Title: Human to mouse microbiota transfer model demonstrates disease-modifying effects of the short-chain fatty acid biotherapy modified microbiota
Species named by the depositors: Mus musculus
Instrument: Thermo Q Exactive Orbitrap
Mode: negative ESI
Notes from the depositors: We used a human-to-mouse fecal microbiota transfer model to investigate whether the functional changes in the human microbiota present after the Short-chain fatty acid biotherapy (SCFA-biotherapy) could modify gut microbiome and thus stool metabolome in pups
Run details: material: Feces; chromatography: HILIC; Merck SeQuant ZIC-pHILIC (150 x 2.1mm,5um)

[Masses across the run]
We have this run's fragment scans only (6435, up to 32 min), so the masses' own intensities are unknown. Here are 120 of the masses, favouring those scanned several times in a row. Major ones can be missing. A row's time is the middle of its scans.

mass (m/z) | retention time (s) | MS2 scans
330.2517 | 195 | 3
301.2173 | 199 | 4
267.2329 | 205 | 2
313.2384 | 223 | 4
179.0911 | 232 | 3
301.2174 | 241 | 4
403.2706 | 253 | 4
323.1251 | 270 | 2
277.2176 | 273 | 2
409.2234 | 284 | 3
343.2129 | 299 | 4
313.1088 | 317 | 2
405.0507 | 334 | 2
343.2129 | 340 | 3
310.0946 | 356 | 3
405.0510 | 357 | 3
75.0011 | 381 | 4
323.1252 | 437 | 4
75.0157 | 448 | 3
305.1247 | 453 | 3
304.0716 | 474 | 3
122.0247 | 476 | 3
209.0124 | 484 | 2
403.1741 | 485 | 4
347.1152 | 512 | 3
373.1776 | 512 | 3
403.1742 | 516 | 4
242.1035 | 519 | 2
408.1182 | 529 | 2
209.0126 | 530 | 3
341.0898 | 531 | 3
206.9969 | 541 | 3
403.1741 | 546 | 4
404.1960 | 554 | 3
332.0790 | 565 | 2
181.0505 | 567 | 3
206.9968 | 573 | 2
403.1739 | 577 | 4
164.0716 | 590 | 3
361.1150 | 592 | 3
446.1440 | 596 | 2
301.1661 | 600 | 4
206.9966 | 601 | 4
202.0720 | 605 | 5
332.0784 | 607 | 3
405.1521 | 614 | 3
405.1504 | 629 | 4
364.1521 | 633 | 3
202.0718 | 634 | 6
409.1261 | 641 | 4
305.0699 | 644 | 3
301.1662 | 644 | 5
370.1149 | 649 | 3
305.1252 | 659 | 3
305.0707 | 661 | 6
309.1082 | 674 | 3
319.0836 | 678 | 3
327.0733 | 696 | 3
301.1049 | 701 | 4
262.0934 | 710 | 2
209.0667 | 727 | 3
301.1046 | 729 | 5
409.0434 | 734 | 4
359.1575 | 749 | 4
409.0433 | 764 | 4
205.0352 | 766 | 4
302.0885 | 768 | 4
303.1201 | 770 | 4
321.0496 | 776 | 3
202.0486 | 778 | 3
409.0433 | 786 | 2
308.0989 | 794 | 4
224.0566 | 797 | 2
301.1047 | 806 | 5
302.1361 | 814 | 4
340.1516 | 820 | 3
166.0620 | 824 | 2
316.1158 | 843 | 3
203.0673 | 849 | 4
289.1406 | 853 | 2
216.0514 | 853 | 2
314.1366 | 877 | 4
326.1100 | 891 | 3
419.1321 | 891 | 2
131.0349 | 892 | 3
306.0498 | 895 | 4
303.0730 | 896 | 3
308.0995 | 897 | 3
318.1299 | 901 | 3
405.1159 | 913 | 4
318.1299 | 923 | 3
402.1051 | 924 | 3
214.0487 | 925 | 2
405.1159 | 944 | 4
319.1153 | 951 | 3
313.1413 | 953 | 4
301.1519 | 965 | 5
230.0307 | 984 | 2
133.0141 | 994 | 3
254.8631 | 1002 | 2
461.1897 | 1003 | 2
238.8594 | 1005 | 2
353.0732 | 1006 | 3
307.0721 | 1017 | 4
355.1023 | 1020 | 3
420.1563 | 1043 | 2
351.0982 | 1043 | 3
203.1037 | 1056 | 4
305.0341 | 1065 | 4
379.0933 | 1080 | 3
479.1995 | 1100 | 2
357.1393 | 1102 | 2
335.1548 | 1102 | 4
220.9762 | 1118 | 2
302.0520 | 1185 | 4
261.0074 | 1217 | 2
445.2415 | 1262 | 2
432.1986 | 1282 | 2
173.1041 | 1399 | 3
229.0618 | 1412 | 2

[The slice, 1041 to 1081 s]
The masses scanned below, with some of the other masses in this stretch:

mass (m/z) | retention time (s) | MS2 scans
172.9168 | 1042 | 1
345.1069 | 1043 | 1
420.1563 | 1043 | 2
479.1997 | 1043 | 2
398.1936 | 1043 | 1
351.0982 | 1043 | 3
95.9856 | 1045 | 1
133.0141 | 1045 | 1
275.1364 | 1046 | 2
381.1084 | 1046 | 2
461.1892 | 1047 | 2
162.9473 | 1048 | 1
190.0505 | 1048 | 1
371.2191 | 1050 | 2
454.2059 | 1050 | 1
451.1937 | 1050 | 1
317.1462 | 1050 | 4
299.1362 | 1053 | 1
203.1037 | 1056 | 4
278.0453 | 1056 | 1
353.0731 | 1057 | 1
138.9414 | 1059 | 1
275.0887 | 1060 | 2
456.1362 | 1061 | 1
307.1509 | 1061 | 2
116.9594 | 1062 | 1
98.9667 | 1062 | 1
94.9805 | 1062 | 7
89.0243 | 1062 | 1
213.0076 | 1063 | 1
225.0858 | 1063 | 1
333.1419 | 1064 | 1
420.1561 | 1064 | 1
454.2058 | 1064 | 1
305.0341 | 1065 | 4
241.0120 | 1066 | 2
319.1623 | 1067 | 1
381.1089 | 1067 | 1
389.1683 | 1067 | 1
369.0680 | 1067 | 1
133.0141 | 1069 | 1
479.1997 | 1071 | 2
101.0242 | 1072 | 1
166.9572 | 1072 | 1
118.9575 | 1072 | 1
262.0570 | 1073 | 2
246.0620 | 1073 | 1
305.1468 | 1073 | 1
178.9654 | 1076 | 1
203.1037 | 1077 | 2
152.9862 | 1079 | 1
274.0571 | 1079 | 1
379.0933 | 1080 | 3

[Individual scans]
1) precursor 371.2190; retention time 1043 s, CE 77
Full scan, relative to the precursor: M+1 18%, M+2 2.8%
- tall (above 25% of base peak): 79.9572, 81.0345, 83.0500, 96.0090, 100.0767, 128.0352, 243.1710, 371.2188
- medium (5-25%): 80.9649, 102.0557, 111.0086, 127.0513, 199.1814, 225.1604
Ion C18H31N2O6-, likely [M-H]- of C18H32N2O6; structure open. Estimated probability 0.96.
Peaks: 81.0345 = C5H5O-; 83.0500 = C5H7O-; 96.0090 = C4H2NO2-; 100.0767 = C5H10NO-; 102.0557 = C4H8NO2-; 111.0086 = C5H3O3-; 127.0513 = C5H7N2O2-; 128.0352 = C5H6NO3-; 199.1814 = C11H23N2O- loss of C7H8O5; 225.1604 = C12H21N2O2- loss of C6H10O4; 243.1710 = C12H23N2O3- loss of C6H8O3; 371.2188 = C18H31N2O6- (precursor)
Ranked candidates for C18H32N2O6 [M-H]-: O=C(O)CCCCC(=O)NCCCCCCNC(=O)CCCCC(=O)O (51%); none of these (49%)

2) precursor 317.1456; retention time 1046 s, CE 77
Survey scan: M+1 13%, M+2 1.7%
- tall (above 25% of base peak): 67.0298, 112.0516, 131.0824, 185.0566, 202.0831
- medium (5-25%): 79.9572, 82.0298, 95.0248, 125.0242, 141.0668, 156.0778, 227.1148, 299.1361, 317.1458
Tentative composition C12H21N4O6-. Estimated probability 0.75.
Peaks: 67.0298 = C3H3N2-; 82.0298 = C4H4NO-; 95.0248 = C4H3N2O-; 112.0516 = C4H6N3O-; 125.0242 = C6H5O3- loss of C6H16N4O3; 131.0824 = C5H11N2O2- loss of C7H10N2O4; 141.0668 = C6H9N2O2- loss of C6H12N2O4; 156.0778 = C6H10N3O2- loss of C6H11NO4; 185.0566 = C7H9N2O4- loss of C5H12N2O2; 202.0831 = C7H12N3O4- loss of C5H9NO2; 227.1148 = C9H15N4O3- loss of C3H6O3; 299.1361 = C12H19N4O5- loss of H2O; 317.1458 = C12H21N4O6- (precursor)

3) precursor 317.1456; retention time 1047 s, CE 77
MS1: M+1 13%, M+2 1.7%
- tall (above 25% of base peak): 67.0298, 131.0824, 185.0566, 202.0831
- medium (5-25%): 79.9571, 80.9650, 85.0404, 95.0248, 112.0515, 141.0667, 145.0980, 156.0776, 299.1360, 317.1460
Tentative composition C12H21N4O6-. Estimated probability 0.75.
Peaks: 67.0298 = C3H3N2-; 85.0404 = C3H5N2O-; 95.0248 = C4H3N2O-; 112.0515 = C4H6N3O-; 131.0824 = C5H11N2O2- loss of C7H10N2O4; 141.0667 = C6H9N2O2- loss of C6H12N2O4; 145.0980 = C6H13N2O2- loss of C6H8N2O4; 156.0776 = C6H10N3O2- loss of C6H11NO4; 185.0566 = C7H9N2O4- loss of C5H12N2O2; 202.0831 = C7H12N3O4- loss of C5H9NO2; 299.1360 = C12H19N4O5- loss of H2O; 317.1460 = C12H21N4O6- (precursor)

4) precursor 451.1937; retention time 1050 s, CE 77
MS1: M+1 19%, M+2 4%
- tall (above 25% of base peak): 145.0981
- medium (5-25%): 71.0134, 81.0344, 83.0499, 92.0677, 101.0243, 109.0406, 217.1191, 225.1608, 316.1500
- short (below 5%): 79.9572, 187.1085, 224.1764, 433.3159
Low-mass fragments fit 145.0981 C6H13N2O2-, 109.0406 C5H5N2O-, 101.0243 C4H5O3-, 83.0499 C5H7O-, 81.0344 C5H5O-, 71.0134 C3H3O2-.

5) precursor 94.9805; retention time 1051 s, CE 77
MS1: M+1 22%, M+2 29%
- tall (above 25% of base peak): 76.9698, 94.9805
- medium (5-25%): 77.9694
Likely inorganic or metal-containing ion. A better scan would help confirm this. Estimated probability 0.78.

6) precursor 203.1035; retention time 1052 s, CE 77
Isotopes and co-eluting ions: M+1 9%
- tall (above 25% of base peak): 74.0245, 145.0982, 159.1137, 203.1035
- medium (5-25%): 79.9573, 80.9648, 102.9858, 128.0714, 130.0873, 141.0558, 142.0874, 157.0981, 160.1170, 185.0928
The ion is C8H15N2O4-. Estimated probability 1.00. Class: Carboxylic acids and derivatives.
Peaks: 74.0245 = C2H4NO2- loss of C6H11NO2; 128.0714 = C6H10NO2- loss of C2H5NO2; 130.0873 = C6H12NO2- loss of C2H3NO2; 141.0558 = C7H9O3- loss of CH6N2O; 142.0874 = C7H12NO2- loss of CH3NO2; 145.0982 = C6H13N2O2- loss of C2H2O2; 157.0981 = C7H13N2O2- loss of CH2O2; 159.1137 = C7H15N2O2- loss of CO2; 185.0928 = C8H13N2O3- loss of H2O; 203.1035 = C8H15N2O4- (precursor)

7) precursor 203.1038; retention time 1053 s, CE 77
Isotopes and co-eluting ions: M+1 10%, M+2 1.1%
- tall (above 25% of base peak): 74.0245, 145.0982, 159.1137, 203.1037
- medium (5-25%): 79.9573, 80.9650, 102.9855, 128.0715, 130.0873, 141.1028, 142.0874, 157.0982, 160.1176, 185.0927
The ion is C8H15N2O4-. Estimated probability 1.00. Class: Carboxylic acids and derivatives.
Peaks: 74.0245 = C2H4NO2- loss of C6H11NO2; 128.0715 = C6H10NO2- loss of C2H5NO2; 130.0873 = C6H12NO2- loss of C2H3NO2; 141.1028 = C7H13N2O- loss of CH2O3; 142.0874 = C7H12NO2- loss of CH3NO2; 145.0982 = C6H13N2O2- loss of C2H2O2; 157.0982 = C7H13N2O2- loss of CH2O2; 159.1137 = C7H15N2O2- loss of CO2; 185.0927 = C8H13N2O3- loss of H2O; 203.1037 = C8H15N2O4- (precursor)

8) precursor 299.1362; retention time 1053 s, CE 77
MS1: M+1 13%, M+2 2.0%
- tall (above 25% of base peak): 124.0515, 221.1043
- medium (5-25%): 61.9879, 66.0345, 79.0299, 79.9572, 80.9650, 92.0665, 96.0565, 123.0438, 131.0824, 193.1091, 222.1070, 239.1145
Tentative composition C12H19N4O5-. Estimated probability 0.69.
Peaks: 66.0345 = C4H4N-; 79.0299 = C4H3N2-; 96.0565 = C4H6N3-; 124.0515 = C5H6N3O- loss of C7H13NO4; 131.0824 = C5H11N2O2- loss of C7H8N2O3; 193.1091 = C9H13N4O- loss of C3H6O4; 221.1043 = C10H13N4O2- loss of C2H6O3; 239.1145 = C10H15N4O3- loss of C2H4O2

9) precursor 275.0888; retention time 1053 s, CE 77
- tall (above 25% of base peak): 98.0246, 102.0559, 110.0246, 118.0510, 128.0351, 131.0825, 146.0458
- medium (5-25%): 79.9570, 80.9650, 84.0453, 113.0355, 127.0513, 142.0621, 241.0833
Tentative composition C10H15N2O7-. Estimated probability 0.87. Class: Carboxylic acids and derivatives. The spectrum may be mixed.
Peaks: 84.0453 = C4H6NO- loss of C6H9NO6; 98.0246 = C4H4NO2- loss of C6H11NO5; 102.0559 = C4H8NO2- loss of C6H7NO5; 110.0246 = C5H4NO2- loss of C5H11NO5; 113.0355 = C4H5N2O2- loss of C6H10O5; 118.0510 = C4H8NO3- loss of C6H7NO4; 127.0513 = C5H7N2O2- loss of C5H8O5; 128.0351 = C5H6NO3- loss of C5H9NO4; 131.0825 = C5H11N2O2- loss of C5H4O5; 146.0458 = C5H8NO4- loss of C5H7NO3

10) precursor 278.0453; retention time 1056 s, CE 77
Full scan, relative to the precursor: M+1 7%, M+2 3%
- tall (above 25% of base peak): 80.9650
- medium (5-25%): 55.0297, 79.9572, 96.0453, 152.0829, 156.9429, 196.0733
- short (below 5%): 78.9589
Ranked ion formulas (unconfirmed): C8H12N3O6S- 0.79. If right, neutral C8H13N3O6S, [M-H]-. Assuming C8H12N3O6S-: fragment formulas: 196.0733 C8H10N3O3-, 152.0829 C7H10N3O-, 96.0453 C5H6NO-, 80.9650 HO3S-, 55.0297 C2H3N2-.

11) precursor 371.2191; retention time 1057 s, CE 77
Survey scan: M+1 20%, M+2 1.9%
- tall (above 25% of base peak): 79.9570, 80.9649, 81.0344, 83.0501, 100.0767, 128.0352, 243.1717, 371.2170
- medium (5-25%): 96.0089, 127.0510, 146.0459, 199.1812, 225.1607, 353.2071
Ion C18H31N2O6-, likely [M-H]- of C18H32N2O6; structure open. Estimated probability 0.96.
Peaks: 81.0344 = C5H5O-; 83.0501 = C5H7O-; 96.0089 = C4H2NO2-; 100.0767 = C5H10NO-; 127.0510 = C5H7N2O2-; 128.0352 = C5H6NO3-; 146.0459 = C5H8NO4-; 199.1812 = C11H23N2O- loss of C7H8O5; 225.1607 = C12H21N2O2- loss of C6H10O4; 243.1717 = C12H23N2O3- loss of C6H8O3; 353.2071 = C18H29N2O5- loss of H2O; 371.2170 = C18H31N2O6- (precursor)
Ranked candidates for C18H32N2O6 [M-H]-: O=C(O)CCCCC(=O)NCCCCCCNC(=O)CCCCC(=O)O (51%); none of these (49%)

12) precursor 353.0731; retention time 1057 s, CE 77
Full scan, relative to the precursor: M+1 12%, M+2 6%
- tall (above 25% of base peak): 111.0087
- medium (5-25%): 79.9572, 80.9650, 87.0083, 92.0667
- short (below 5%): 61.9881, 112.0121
Ion C12H17O12-, likely [M-H]- of C12H18O12; structure open. Estimated probability 0.94.
Peaks: 87.0083 = C3H3O3-; 111.0087 = C5H3O3-

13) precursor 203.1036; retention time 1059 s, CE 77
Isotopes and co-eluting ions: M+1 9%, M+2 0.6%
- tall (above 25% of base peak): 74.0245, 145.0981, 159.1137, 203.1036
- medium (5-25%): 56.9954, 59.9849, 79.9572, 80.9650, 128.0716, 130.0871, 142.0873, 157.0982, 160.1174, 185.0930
The ion is C8H15N2O4-. Estimated probability 1.00. Class: Carboxylic acids and derivatives.
Peaks: 74.0245 = C2H4NO2- loss of C6H11NO2; 128.0716 = C6H10NO2- loss of C2H5NO2; 130.0871 = C6H12NO2- loss of C2H3NO2; 142.0873 = C7H12NO2- loss of CH3NO2; 145.0981 = C6H13N2O2- loss of C2H2O2; 157.0982 = C7H13N2O2- loss of CH2O2; 159.1137 = C7H15N2O2- loss of CO2; 185.0930 = C8H13N2O3- loss of H2O; 203.1036 = C8H15N2O4- (precursor)

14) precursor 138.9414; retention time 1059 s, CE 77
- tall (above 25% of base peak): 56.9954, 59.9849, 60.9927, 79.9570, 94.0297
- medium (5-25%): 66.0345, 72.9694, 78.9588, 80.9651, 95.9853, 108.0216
Not annotated.

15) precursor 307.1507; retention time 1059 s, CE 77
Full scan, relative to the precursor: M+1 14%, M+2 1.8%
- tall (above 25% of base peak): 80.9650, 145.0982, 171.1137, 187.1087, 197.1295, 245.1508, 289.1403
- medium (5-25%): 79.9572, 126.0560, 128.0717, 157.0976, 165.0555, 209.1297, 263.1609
Ion C12H23N2O7-, likely [M-H]- of C12H24N2O7; structure open. Estimated probability 1.00.
Peaks: 126.0560 = C6H8NO2- loss of C6H15NO5; 128.0717 = C6H10NO2- loss of C6H13NO5; 145.0982 = C6H13N2O2- loss of C6H10O5; 157.0976 = C7H13N2O2- loss of C5H10O5; 165.0555 = C9H9O3-; 171.1137 = C8H15N2O2- loss of C4H8O5; 187.1087 = C8H15N2O3- loss of C4H8O4; 197.1295 = C10H17N2O2- loss of C2H6O5; 209.1297 = C11H17N2O2-; 245.1508 = C11H21N2O4- loss of CH2O3; 263.1609 = C11H23N2O5- loss of CO2; 289.1403 = C12H21N2O6- loss of H2O

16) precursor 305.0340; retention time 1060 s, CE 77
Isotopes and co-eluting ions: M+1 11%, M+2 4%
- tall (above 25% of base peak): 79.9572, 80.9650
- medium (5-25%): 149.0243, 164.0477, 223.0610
Tentative composition C11H13O8S-. Estimated probability 0.66.
Peaks: 80.9650 = HO3S-; 149.0243 = C8H5O3- loss of C3H8O5S; 223.0610 = C11H11O5- loss of H2O3S

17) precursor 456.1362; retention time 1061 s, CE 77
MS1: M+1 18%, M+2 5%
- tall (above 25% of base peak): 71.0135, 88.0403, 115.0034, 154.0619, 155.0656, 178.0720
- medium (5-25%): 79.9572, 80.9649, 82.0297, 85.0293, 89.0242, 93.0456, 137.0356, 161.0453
Ranked ion formulas (unconfirmed): C19H27N3O6PS- 0.12. Low-mass fragments fit 161.0453 C6H9O5-, 154.0619 C6H8N3O2-, 115.0034 C4H3O4-, 93.0456 C5H5N2-, 89.0242 C3H5O3-, 88.0403 C3H6NO2-, 85.0293 C4H5O2-, 82.0297 C4H4NO-, 71.0135 C3H3O2-.

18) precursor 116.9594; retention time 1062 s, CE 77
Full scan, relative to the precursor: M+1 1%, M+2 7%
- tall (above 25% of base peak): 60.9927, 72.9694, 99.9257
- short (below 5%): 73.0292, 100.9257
Likely inorganic or metal-containing ion. Estimated probability 0.80.

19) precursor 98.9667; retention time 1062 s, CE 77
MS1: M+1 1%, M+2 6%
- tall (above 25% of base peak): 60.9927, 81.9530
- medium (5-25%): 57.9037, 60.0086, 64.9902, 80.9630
Likely inorganic or metal-containing ion. Estimated probability 0.80.

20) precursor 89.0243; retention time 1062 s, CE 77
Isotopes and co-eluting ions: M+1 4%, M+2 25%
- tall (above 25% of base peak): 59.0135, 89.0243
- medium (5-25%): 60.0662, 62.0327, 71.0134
Ion C3H5O3-, likely [M-H]- of C3H6O3; structure open. Estimated probability 0.92.
Peaks: 59.0135 = C2H3O2- loss of CH2O; 71.0134 = C3H3O2- loss of H2O; 89.0243 = C3H5O3- (precursor)

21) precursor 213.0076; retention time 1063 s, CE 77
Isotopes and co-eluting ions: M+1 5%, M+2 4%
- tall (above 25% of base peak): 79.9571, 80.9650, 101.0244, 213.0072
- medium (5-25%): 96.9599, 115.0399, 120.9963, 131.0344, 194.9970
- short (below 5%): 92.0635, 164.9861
Ion C5H9O7S-, likely [M-H]- of C5H10O7S; structure open. Estimated probability 0.94.
Peaks: 80.9650 = HO3S- loss of C5H8O4; 96.9599 = HO4S- loss of C5H8O3; 101.0244 = C4H5O3- loss of CH4O4S; 115.0399 = C5H7O3- loss of H2O4S; 120.9963 = C3H5O3S- loss of C2H4O4; 131.0344 = C5H7O4- loss of H2O3S; 164.9861 = C4H5O5S- loss of CH4O2; 194.9970 = C5H7O6S- loss of H2O; 213.0072 = C5H9O7S- (precursor)
Ranked candidates for C5H10O7S [M-H]-: O=C(O)CCC(O)C(O)S(=O)(=O)O (in silico) (8%); 3,4,5-trihydroxyoxane-2-sulfonic acid, O=S(=O)(O)C1OCC(O)C(O)C1O (4%); none of these (88%)

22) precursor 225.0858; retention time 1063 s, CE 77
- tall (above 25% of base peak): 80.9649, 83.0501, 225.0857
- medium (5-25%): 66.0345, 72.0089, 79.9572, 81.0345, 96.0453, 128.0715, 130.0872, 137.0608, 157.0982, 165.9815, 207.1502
The ion is C8H14N2NaO4-. Estimated probability 0.96. Class: Carboxylic acids and derivatives. This ion alone may not settle the call.
Peaks: 66.0345 = C4H4N- loss of C4H10NNaO4; 72.0089 = C2H2NO2- loss of C6H12NNaO2; 81.0345 = C5H5O- loss of C3H9N2NaO3; 83.0501 = C5H7O- loss of C3H7N2NaO3; 96.0453 = C5H6NO- loss of C3H8NNaO3; 128.0715 = C6H10NO2- loss of C2H4NNaO2; 130.0872 = C6H12NO2- loss of C2H2NNaO2; 137.0608 = C8H9O2-; 157.0982 = C7H13N2O2- loss of CHNaO2; 225.0857 = C8H14N2NaO4- (precursor)

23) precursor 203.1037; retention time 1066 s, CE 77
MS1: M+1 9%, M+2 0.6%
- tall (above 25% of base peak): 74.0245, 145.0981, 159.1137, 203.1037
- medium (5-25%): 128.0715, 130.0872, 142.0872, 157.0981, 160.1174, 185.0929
The ion is C8H15N2O4-. Estimated probability 1.00. Class: Carboxylic acids and derivatives.
Peaks: 74.0245 = C2H4NO2- loss of C6H11NO2; 128.0715 = C6H10NO2- loss of C2H5NO2; 130.0872 = C6H12NO2- loss of C2H3NO2; 142.0872 = C7H12NO2- loss of CH3NO2; 145.0981 = C6H13N2O2- loss of C2H2O2; 157.0981 = C7H13N2O2- loss of CH2O2; 159.1137 = C7H15N2O2- loss of CO2; 185.0929 = C8H13N2O3- loss of H2O; 203.1037 = C8H15N2O4- (precursor)

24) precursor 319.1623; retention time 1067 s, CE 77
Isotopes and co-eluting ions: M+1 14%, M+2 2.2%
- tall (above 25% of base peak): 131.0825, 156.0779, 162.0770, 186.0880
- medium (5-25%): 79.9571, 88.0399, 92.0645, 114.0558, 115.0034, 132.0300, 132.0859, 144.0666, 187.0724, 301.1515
The ion is C12H23N4O6-. Estimated probability 0.98.
Peaks: 88.0399 = C3H6NO2-; 114.0558 = C5H8NO2-; 115.0034 = C4H3O4-; 131.0825 = C5H11N2O2- loss of C7H12N2O4; 132.0300 = C4H6NO4- loss of C8H17N3O2; 144.0666 = C6H10NO3- loss of C6H13N3O3; 156.0779 = C6H10N3O2- loss of C6H13NO4; 162.0770 = C6H12NO4- loss of C6H11N3O2; 186.0880 = C7H12N3O3- loss of C5H11NO3; 187.0724 = C7H11N2O4- loss of C5H12N2O2; 301.1515 = C12H21N4O5- loss of H2O

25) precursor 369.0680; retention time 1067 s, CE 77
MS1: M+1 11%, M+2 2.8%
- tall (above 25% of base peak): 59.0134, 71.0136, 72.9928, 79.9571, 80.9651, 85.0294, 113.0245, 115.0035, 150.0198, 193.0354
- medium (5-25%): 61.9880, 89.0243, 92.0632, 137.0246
The ion is C12H17O13-. Estimated probability 1.00.
Peaks: 59.0134 = C2H3O2-; 71.0136 = C3H3O2-; 72.9928 = C2HO3-; 85.0294 = C4H5O2-; 89.0243 = C3H5O3-; 92.0632 = C7H8-•; 113.0245 = C5H5O3-; 115.0035 = C4H3O4-; 137.0246 = C7H5O3-; 193.0354 = C6H9O7- loss of C6H8O6

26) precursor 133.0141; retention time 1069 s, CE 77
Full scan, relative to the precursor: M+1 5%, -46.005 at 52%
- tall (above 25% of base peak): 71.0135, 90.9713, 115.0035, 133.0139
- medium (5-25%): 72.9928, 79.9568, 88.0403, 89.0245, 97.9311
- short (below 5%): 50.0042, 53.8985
The ion is C4H5O5-. Estimated probability 1.00.
Peaks: 71.0135 = C3H3O2- loss of CH2O3; 72.9928 = C2HO3- loss of C2H4O2; 89.0245 = C3H5O3- loss of CO2; 115.0035 = C4H3O4- loss of H2O; 133.0139 = C4H5O5- (precursor)

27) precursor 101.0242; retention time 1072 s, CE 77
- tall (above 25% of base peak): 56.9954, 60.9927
Tentative composition C4H5O3-. This spectrum alone may not be enough to confirm it. Much of the strong signal is not assigned to this ion. The spectrum may be mixed.

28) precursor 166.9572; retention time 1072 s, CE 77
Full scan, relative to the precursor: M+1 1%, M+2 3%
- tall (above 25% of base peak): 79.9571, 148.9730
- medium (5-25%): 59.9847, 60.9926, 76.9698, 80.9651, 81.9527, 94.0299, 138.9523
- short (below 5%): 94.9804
Likely inorganic or metal-containing ion. Estimated probability 0.80.

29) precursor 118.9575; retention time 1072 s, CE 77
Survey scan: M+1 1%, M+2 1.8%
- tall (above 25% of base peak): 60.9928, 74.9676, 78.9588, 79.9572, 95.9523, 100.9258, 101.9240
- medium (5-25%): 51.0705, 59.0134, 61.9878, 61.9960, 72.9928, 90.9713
Likely inorganic or metal-containing ion. Estimated probability 0.65.

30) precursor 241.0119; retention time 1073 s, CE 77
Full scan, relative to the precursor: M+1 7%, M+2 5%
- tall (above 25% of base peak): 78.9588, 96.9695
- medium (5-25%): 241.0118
Ion C6H10O8P-, likely [M-H]- of C6H11O8P; structure open. Estimated probability 0.99.
Peaks: 78.9588 = O3P- loss of C6H10O5; 96.9695 = H2O4P- loss of C6H8O4; 241.0118 = C6H10O8P- (precursor)
Ranked candidates for C6H11O8P [M-H]-: O=P1(O)OC2OC(C(O)CO)C(O)C2O1 (16%); Inositol cyclic phosphate, O=P1(O)OC2C(O)C(O)C(O)C(O)C2O1 (10%); O=P1(O)OC2OC(CO)C(O)C(O)C2O1 (6%); none of these (68%)

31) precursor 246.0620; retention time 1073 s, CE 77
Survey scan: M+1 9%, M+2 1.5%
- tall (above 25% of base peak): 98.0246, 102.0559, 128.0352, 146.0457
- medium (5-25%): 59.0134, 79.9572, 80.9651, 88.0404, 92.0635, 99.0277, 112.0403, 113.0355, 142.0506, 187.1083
[M-H]- of C9H13NO7; best candidate, uncertain: N(2)-Succinylglutamate, O=C(O)CCC(=O)NC(CCC(=O)O)C(=O)O. Estimated probability 0.67. Class: Carboxylic acids and derivatives.
Peaks: 59.0134 = C2H3O2- loss of C7H9NO5; 88.0404 = C3H6NO2- loss of C6H6O5; 98.0246 = C4H4NO2- loss of C5H8O5; 102.0559 = C4H8NO2- loss of C5H4O5; 112.0403 = C5H6NO2- loss of C4H6O5; 128.0352 = C5H6NO3- loss of C4H6O4; 142.0506 = C6H8NO3- loss of C3H4O4; 146.0457 = C5H8NO4- loss of C4H4O3
Ranked candidates for C9H13NO7 [M-H]-: N(2)-Succinylglutamate, O=C(O)CCC(=O)NC(CCC(=O)O)C(=O)O (67%); none of these (33%)

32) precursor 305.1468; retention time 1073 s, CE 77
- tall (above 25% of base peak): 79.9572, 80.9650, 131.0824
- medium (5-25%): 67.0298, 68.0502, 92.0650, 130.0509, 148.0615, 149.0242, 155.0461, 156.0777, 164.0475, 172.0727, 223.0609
Low-mass fragments fit 172.0727 C6H10N3O3-, 156.0777 C6H10N3O2-, 155.0461 C6H7N2O3-, 148.0615 C5H10NO4-, 131.0824 C5H11N2O2-, 130.0509 C5H8NO3-, 68.0502 C4H6N-, 67.0298 C3H3N2-. The spectrum may be mixed.

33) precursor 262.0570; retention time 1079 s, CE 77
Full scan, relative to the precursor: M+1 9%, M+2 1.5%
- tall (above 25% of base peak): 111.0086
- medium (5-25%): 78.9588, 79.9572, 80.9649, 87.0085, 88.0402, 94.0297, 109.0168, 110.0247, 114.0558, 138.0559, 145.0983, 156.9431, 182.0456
Ion C9H12NO8-, likely [M-H]- of C9H13NO8; structure open. Estimated probability 0.98. Class: Carboxylic acids and derivatives.
Peaks: 87.0085 = C3H3O3- loss of C6H9NO5; 88.0402 = C3H6NO2- loss of C6H6O6; 94.0297 = C5H4NO- loss of C4H8O7; 109.0168 = C5H3NO2-•; 110.0247 = C5H4NO2- loss of C4H8O6; 111.0086 = C5H3O3- loss of C4H9NO5; 114.0558 = C5H8NO2- loss of C4H4O6; 138.0559 = C7H8NO2- loss of C2H4O6; 182.0456 = C8H8NO4- loss of CH4O4

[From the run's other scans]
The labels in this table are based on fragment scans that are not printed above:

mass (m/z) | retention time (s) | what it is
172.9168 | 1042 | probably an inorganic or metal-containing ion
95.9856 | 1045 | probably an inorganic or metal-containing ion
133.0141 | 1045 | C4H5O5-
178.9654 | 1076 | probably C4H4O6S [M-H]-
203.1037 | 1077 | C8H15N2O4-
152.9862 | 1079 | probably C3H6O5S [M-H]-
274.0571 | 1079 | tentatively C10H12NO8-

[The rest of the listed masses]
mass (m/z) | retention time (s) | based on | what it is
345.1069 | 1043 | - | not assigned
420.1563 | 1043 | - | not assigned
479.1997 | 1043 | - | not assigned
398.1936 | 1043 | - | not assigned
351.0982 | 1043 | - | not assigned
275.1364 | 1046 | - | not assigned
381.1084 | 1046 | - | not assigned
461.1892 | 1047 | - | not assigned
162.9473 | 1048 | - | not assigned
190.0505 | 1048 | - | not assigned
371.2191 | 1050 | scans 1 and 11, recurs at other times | probably C18H32N2O6 [M-H]- (perhaps background, or a peak's tail)
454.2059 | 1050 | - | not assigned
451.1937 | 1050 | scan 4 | not assigned
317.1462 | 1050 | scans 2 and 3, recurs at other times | tentatively C12H21N4O6- (perhaps background, or a peak's tail)
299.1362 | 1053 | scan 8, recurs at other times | tentatively C12H19N4O5- (perhaps background, or a peak's tail)
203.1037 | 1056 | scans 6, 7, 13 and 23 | C8H15N2O4-
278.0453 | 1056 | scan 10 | not assigned
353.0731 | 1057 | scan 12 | probably C12H18O12 [M-H]-
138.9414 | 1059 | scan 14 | not assigned
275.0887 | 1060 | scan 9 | tentatively C10H15N2O7- (the spectrum may be mixed)
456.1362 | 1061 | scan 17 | not assigned
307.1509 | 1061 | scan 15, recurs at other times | probably C12H24N2O7 [M-H]- (perhaps background, or a peak's tail)
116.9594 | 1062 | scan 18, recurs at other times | probably an inorganic or metal-containing ion (perhaps background, or a peak's tail)
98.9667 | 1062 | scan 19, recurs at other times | probably an inorganic or metal-containing ion (perhaps background, or a peak's tail)
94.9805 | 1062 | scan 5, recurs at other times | probably an inorganic or metal-containing ion (perhaps background, or a peak's tail)
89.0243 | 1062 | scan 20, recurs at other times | probably C3H6O3 [M-H]- (perhaps background, or a peak's tail)
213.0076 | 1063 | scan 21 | probably C5H10O7S [M-H]-
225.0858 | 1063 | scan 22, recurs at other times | probably C8H14N2NaO4- (perhaps background, or a peak's tail)
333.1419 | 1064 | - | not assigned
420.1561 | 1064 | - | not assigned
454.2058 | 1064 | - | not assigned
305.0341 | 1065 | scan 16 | tentatively C11H13O8S-
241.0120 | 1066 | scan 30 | probably C6H11O8P [M-H]-
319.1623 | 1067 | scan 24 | C12H23N4O6-
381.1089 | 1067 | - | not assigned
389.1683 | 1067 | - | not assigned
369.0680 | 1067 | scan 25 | C12H17O13-
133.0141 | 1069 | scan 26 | C4H5O5-
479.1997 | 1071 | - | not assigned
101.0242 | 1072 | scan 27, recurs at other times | tentatively C4H5O3- (the spectrum may be mixed) (perhaps background, or a peak's tail)
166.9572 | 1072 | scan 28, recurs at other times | probably an inorganic or metal-containing ion (perhaps background, or a peak's tail)
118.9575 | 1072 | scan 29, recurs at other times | probably an inorganic or metal-containing ion (perhaps background, or a peak's tail)
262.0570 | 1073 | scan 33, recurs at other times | probably C9H13NO8 [M-H]- (perhaps background, or a peak's tail)
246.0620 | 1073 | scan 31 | tentatively N(2)-Succinylglutamate, C9H13NO7 [M-H]-
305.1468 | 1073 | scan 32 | not assigned
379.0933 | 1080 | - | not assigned